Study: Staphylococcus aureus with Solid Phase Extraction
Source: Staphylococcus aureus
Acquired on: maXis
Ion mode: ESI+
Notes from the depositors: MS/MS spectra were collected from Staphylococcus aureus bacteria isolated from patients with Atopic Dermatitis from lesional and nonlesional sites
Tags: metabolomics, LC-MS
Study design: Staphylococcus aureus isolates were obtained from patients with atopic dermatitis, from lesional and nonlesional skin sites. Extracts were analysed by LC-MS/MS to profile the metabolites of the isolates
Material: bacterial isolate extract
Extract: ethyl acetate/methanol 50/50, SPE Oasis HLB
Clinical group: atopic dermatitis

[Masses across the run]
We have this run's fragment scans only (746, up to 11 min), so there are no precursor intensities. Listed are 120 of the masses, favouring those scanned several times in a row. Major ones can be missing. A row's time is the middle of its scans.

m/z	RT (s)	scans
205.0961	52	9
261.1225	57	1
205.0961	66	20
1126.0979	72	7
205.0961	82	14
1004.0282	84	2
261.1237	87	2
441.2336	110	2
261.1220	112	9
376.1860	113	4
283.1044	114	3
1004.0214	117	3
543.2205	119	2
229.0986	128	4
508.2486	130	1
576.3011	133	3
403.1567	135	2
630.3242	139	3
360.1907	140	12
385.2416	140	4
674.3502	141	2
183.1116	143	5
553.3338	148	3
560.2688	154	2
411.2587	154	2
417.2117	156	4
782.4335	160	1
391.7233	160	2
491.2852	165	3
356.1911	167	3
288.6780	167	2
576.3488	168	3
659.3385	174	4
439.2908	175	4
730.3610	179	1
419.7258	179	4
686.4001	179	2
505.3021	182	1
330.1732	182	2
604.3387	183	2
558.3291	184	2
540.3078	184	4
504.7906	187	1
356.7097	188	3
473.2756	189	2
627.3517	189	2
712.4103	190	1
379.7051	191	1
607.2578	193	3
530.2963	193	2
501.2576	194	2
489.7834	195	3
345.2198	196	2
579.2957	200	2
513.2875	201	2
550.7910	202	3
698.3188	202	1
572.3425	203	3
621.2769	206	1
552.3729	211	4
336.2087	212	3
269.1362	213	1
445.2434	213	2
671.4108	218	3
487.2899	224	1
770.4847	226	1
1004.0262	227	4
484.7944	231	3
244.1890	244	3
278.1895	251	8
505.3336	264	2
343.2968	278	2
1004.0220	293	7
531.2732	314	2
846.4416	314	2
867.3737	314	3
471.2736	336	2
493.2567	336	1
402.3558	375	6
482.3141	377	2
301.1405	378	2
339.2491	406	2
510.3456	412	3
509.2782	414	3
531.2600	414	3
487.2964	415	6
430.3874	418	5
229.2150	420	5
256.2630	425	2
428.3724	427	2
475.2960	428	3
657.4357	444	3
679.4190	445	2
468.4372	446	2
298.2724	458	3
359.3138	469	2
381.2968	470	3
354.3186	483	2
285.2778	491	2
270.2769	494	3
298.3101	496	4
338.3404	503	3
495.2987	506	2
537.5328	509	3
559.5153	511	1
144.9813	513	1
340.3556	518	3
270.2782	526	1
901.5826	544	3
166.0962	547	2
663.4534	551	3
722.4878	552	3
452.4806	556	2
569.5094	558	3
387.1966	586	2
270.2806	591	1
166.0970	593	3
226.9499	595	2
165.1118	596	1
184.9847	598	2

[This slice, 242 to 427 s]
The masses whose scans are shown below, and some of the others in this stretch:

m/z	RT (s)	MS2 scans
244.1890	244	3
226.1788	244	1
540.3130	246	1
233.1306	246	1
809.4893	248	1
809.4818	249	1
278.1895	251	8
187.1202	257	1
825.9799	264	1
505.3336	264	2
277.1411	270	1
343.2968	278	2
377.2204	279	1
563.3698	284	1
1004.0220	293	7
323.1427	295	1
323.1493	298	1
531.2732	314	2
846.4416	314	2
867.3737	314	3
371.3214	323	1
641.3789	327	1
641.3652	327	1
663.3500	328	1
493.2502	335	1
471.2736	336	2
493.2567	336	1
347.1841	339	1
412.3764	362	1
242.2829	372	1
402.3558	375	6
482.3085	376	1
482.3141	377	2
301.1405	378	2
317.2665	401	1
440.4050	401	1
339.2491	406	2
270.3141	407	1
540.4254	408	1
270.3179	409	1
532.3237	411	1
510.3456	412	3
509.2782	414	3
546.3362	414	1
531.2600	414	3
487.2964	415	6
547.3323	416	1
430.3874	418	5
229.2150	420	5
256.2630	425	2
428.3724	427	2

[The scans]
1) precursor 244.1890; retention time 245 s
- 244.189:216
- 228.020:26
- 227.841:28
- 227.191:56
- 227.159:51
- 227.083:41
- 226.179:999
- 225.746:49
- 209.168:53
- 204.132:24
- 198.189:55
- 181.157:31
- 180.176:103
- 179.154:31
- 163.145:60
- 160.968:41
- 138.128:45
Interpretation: Tentatively N-Undecanoylglycine, CCCCCCCCCCC(=O)NCC(=O)O or a related isomer (C13H25NO3, [M+H]+). A better scan would help confirm this. (p = 0.67).
Assigned peaks:
- 244.189 C13H26NO3+ precursor
- 226.179 C13H24NO2+ loss of H2O
- 138.128 C9H16N+

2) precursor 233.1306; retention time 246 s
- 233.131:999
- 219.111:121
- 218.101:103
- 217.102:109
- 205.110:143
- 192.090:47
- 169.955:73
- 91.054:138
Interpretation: The ion is C18H17+. A better scan would help confirm this.

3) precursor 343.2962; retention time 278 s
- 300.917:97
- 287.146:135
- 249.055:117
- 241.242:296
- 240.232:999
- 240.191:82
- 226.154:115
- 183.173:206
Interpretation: The ion is C19H39N2O3+. (p = 0.93). Class: Carboxylic acids and derivatives. A better scan would help confirm this.
Assigned peaks:
- 240.232 C15H30NO+
- 183.173 C12H23O+

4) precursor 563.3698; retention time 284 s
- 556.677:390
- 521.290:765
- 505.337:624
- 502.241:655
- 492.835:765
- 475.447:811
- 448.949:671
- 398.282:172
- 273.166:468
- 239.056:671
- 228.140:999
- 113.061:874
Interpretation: Best ion formula, uncertain: C27H56NaO10+. This ion alone may not settle the call.

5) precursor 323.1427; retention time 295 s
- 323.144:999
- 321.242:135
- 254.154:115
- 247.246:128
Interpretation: Best ion formula, uncertain: C15H24NaO6+. A better scan would help confirm this.

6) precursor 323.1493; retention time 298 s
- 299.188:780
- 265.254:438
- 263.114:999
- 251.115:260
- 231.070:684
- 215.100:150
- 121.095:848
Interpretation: Best ion formula, uncertain: C15H24NaO6+. A better scan would help confirm this. Much of the strong signal is not assigned to this ion.

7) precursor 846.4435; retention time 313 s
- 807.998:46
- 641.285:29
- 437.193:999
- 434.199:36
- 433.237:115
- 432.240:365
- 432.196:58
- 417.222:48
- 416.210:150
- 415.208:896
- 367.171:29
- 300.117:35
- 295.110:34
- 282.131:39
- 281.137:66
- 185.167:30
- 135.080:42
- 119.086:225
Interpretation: Best ion formula, uncertain: C48H64NO12+. This ion alone may not settle the call. (p = 0.71).
Assigned peaks:
- 281.137 C15H21O5+
- 135.080 C9H11O+
- 119.086 C9H11+

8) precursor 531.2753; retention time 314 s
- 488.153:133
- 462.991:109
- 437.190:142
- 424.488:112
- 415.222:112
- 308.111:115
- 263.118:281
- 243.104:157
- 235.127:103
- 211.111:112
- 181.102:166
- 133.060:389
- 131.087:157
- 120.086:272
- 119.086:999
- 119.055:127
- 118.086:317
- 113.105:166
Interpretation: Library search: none. No formula scored well. Small ions: 118.086 C5H12NO2+, 113.105 C6H13N2+.

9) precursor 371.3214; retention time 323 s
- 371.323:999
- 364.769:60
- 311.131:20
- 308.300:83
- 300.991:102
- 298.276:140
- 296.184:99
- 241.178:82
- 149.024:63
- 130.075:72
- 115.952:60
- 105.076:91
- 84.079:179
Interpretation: Best ion formula, uncertain: C21H43N2O3+. A better scan would help confirm this.

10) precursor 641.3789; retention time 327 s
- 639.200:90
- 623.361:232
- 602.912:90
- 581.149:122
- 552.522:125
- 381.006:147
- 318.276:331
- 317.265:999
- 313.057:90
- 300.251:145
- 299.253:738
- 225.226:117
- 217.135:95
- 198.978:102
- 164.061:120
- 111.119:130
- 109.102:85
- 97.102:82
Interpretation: Ion C30H57O14+, likely [M+H]+ of C30H56O14; structure open. (p = 0.85). Class: Glycerolipids. A better scan would help confirm this.
Assigned peaks:
- 623.361 C30H55O13+ loss of H2O
- 317.265 C18H37O4+
- 313.057 C13H13O9+
- 109.102 C8H13+
- 97.102 C7H13+

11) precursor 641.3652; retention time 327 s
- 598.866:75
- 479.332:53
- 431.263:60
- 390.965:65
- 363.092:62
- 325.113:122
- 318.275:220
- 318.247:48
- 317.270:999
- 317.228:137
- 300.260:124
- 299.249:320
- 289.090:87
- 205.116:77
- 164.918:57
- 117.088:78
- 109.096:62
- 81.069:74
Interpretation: Ion C30H57O14+, likely [M+H]+ of C30H56O14; structure open. A better scan would help confirm this. (p = 0.83).
Assigned peaks:
- 479.332 C28H47O6+
- 431.263 C22H39O8+
- 325.113 C12H21O10+
- 317.270 C18H37O4+
- 289.090 C12H17O8+
- 81.069 C6H9+

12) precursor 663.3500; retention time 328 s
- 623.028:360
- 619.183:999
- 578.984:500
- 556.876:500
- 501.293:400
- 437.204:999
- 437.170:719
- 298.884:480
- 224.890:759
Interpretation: Appears at about the same time as scan 11, and the two masses fit one molecule, C30H56O14, as [M+H]+ there and [M+Na]+ here. The ion is then C30H56NaO14+.

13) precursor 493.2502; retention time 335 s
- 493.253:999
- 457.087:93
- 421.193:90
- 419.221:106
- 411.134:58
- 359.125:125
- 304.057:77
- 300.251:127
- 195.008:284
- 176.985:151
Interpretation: Best ion formula, uncertain: C21H43NaO9P+. A better scan would help confirm this.

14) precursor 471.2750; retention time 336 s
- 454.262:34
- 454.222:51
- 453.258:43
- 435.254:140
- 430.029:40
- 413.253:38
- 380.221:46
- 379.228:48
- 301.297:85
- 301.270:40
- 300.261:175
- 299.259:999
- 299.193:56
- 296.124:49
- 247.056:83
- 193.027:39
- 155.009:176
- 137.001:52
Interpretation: Probably LPG 15:0, C21H43O9P, as [M+H]+. A better scan would help confirm this. (p = 0.70).
Assigned peaks:
- 453.258 C21H42O8P+ loss of H2O
- 299.259 C18H35O3+
- 155.009 C3H8O5P+
- 137.001 C3H6O4P+

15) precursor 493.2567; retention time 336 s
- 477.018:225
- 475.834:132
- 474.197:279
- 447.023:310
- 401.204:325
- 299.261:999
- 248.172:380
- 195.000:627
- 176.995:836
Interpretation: Appears at about the same time as scan 14, and the two masses fit one molecule, C21H43O9P, as [M+H]+ there and [M+Na]+ here. That would make the ion C21H43NaO9P+.

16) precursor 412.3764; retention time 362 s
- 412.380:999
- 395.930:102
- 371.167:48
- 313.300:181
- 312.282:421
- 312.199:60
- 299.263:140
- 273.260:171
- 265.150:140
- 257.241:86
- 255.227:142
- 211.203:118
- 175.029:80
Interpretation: The ion is C25H50NO3+. A better scan would help confirm this.

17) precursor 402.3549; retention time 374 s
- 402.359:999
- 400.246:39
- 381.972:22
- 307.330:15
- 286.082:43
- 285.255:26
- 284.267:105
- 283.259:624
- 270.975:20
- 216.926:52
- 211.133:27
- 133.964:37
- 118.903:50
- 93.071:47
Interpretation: Tentatively 2-hexadecanoyloxyethyl-bis(2-hydroxyethyl)-methylazanium, CCCCCCCCCCCCCCCC(=O)OCC[N+](C)(CCO)CCO or a related isomer (C23H48NO4, [M]+). A better scan would help confirm this. (p = 0.64).
Assigned peaks:
- 402.359 C23H48NO4+ precursor
- 285.255 C21H33+
- 283.259 C18H35O2+
- 211.133 C12H19O3+
- 93.071 C7H9+

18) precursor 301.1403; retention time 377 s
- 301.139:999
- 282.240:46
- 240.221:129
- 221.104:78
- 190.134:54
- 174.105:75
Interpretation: Best ion formula, uncertain: C16H22NaO4+. A better scan would help confirm this.

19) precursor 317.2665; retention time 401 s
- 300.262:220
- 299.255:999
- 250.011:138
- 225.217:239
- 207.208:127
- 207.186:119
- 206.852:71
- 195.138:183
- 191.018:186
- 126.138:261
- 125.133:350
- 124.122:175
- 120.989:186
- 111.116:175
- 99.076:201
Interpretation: Best ion formula, uncertain: C18H37O4+. (p = 0.72).
Assigned peaks:
- 299.255 C18H35O3+ loss of H2O
- 207.208 C15H27+
- 125.133 C9H17+
- 111.116 C8H15+

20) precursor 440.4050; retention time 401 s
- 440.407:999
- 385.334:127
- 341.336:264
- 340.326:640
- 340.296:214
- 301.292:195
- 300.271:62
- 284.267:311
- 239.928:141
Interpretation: Best ion formula, uncertain: C27H54NO3+. A better scan would help confirm this.

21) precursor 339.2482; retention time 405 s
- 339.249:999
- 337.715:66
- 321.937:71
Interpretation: The ion is C18H36NaO4+. This ion alone may not settle the call.

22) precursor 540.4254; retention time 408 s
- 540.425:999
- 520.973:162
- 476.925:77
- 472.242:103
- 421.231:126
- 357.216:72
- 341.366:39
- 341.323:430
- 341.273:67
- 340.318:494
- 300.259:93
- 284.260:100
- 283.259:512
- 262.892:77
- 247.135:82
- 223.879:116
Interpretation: Best ion formula, uncertain: C31H58NO6+. A better scan would help confirm this.

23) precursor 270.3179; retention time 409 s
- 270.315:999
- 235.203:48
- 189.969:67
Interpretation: Best ion formula, uncertain: C18H40N+. A better scan would help confirm this.

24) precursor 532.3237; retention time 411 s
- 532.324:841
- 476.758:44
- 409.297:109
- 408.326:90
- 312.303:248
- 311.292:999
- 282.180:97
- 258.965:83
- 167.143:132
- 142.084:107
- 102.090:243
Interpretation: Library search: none. Formula candidates: C30H46NO7+, score 0.34.

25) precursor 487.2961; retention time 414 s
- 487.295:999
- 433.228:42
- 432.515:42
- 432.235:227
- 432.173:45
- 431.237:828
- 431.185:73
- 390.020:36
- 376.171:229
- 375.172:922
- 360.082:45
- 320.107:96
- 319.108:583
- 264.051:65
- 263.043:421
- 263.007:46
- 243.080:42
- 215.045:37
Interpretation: [M+H]+ of C29H43O4P; best candidate, uncertain: CC(C)(C)c1cc2c(c(C(C)(C)C)c1)OP(=O)(O)Oc1c(cc(C(C)(C)C)cc1C(C)(C)C)C2. (p = 0.55). Class: Organic phosphoric acids and derivatives.
Structure candidates for C29H43O4P [M+H]+, most likely first:
- CC(C)(C)c1cc2c(c(C(C)(C)C)c1)OP(=O)(O)Oc1c(cc(C(C)(C)C)cc1C(C)(C)C)C2 55%
- COP1(=O)Oc2c(cc(C(C)(C)C)cc2C(C)(C)C)-c2cc(C(C)(C)C)cc(C(C)(C)C)c2O1 3%
- CC(C)(C)c1cc(C(C)(C)C)c2cc1Cc1cc(c(C(C)(C)C)cc1C(C)(C)C)OP(=O)(O)O2 3%
- not listed 39%
Assigned peaks:
- 487.295 C29H44O4P+ precursor
- 431.237 C25H36O4P+ loss of C4H8
- 375.172 C21H28O4P+
- 319.108 C17H20O4P+
- 263.043 C13H12O4P+
- 215.045 C9H12O4P+

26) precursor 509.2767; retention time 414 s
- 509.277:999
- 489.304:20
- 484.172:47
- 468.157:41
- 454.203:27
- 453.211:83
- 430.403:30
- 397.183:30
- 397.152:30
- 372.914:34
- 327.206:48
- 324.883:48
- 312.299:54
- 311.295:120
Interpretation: Comes out with scan 25, and the two masses fit one molecule, C29H43O4P, as [M+H]+ there and [M+Na]+ here. That would make the ion C29H43NaO4P+.

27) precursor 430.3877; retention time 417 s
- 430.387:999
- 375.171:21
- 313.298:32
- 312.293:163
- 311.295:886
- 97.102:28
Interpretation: Tentatively bis(2-hydroxyethyl)-methyl-(2-octadecanoyloxyethyl)azanium, CCCCCCCCCCCCCCCCCC(=O)OCC[N+](C)(CCO)CCO or a related isomer (C25H52NO4, [M]+). (p = 0.62).
Assigned peaks:
- 430.387 C25H52NO4+ precursor
- 311.295 C20H39O2+

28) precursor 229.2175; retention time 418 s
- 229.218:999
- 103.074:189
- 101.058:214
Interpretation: Ion C14H29O2+, likely [M+H]+ of C14H28O2; structure open. A better scan would help confirm this. (p = 0.72).
Structure candidates for C14H28O2 [M+H]+, most likely first:
- Ethyl dodecanoate, CCCCCCCCCCCC(=O)OCC 28%
- Dodecyl acetate, CCCCCCCCCCCCOC(C)=O 10%
- 7-methyloctyl pentanoate, CCCCC(=O)OCCCCCCC(C)C 4%
- 7-methyloctyl 3-methylbutanoate, CC(C)CCCCCCOC(=O)CC(C)C 4%
- not listed 54%
Assigned peaks:
- 229.218 C14H29O2+ precursor
- 103.074 C5H11O2+
- 101.058 C5H9O2+

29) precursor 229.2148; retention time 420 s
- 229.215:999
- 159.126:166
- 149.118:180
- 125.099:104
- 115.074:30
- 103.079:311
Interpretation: Best ion formula, uncertain: C14H29O2+.

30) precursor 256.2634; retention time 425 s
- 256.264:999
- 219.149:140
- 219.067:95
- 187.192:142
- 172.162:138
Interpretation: Best ion formula, uncertain: C16H34NO+. A better scan would help confirm this.

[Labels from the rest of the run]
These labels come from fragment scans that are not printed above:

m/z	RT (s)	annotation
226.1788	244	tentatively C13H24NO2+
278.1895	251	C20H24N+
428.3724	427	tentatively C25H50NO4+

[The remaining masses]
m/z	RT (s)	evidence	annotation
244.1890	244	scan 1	tentatively N-Undecanoylglycine or an isomer, C13H25NO3 [M+H]+
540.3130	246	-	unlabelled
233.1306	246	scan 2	probably C18H17+
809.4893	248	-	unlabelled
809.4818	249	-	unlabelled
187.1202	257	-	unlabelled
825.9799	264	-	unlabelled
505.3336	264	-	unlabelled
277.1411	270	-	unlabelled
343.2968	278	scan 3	probably C19H39N2O3+
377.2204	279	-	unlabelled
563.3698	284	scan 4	tentatively C27H56NaO10+
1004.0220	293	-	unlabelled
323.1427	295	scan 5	tentatively C15H24NaO6+
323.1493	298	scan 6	tentatively C15H24NaO6+ (the spectrum may be mixed)
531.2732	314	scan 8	unlabelled
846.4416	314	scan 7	tentatively C48H64NO12+
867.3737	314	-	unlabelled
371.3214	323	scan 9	tentatively C21H43N2O3+
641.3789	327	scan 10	probably C30H56O14 [M+H]+
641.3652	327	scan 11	probably C30H56O14 [M+H]+
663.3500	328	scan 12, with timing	probably [M+Na]+ of the molecule that gives 641.3652 (C30H56O14)
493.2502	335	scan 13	tentatively C21H43NaO9P+
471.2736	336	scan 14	likely LPG 15:0, C21H43O9P [M+H]+
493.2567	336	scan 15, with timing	probably [M+Na]+ of the molecule that gives 471.2736 (likely LPG 15:0)
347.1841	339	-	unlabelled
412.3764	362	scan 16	probably C25H50NO3+
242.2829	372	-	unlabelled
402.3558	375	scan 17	tentatively 2-hexadecanoyloxyethyl-bis(2-hydroxyethyl)-methylazanium or an isomer, C23H48NO4 [M]+, usually a lab contaminant
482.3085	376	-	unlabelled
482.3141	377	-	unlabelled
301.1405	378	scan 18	tentatively C16H22NaO4+
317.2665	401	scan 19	tentatively C18H37O4+
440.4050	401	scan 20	tentatively C27H54NO3+
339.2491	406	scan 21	probably C18H36NaO4+
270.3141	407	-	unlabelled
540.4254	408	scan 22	tentatively C31H58NO6+
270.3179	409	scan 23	tentatively C18H40N+
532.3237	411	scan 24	unlabelled
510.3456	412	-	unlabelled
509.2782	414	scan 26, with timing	probably [M+Na]+ of the molecule that gives 487.2964 (C29H43O4P), usually a lab contaminant
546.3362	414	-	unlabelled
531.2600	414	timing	probably [M+2Na-H]+ of the molecule that gives 487.2964 (C29H43O4P), usually a lab contaminant
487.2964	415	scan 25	tentatively CC(C)(C)c1cc2c(c(C(C)(C)C)c1)OP(=O)(O)Oc1c(cc(C(C)(C)C)cc1C(C)(C)C)C2, C29H43O4P [M+H]+, usually a lab contaminant
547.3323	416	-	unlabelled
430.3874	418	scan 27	tentatively bis(2-hydroxyethyl)-methyl-(2-octadecanoyloxyethyl)azanium or an isomer, C25H52NO4 [M]+, usually a lab contaminant
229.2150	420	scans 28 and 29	probably C14H28O2 [M+H]+
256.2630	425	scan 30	tentatively C16H34NO+

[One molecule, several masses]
- At 327 s, 2 masses probably come from one molecule, C30H56O14: 641.3652 [M+H]+ and 663.3500 [M+Na]+.
- At 336 s, 2 masses probably come from one molecule, likely LPG 15:0 (C21H43O9P): 471.2736 [M+H]+ and 493.2567 [M+Na]+.
- At 415 s, 3 masses probably come from one molecule, tentatively CC(C)(C)c1cc2c(c(C(C)(C)C)c1)OP(=O)(O)Oc1c(cc(C(C)(C)C)cc1C(C)(C)C)C2 (C29H43O4P), usually a lab contaminant: 487.2964 [M+H]+, 509.2782 [M+Na]+ and 531.2600 [M+2Na-H]+.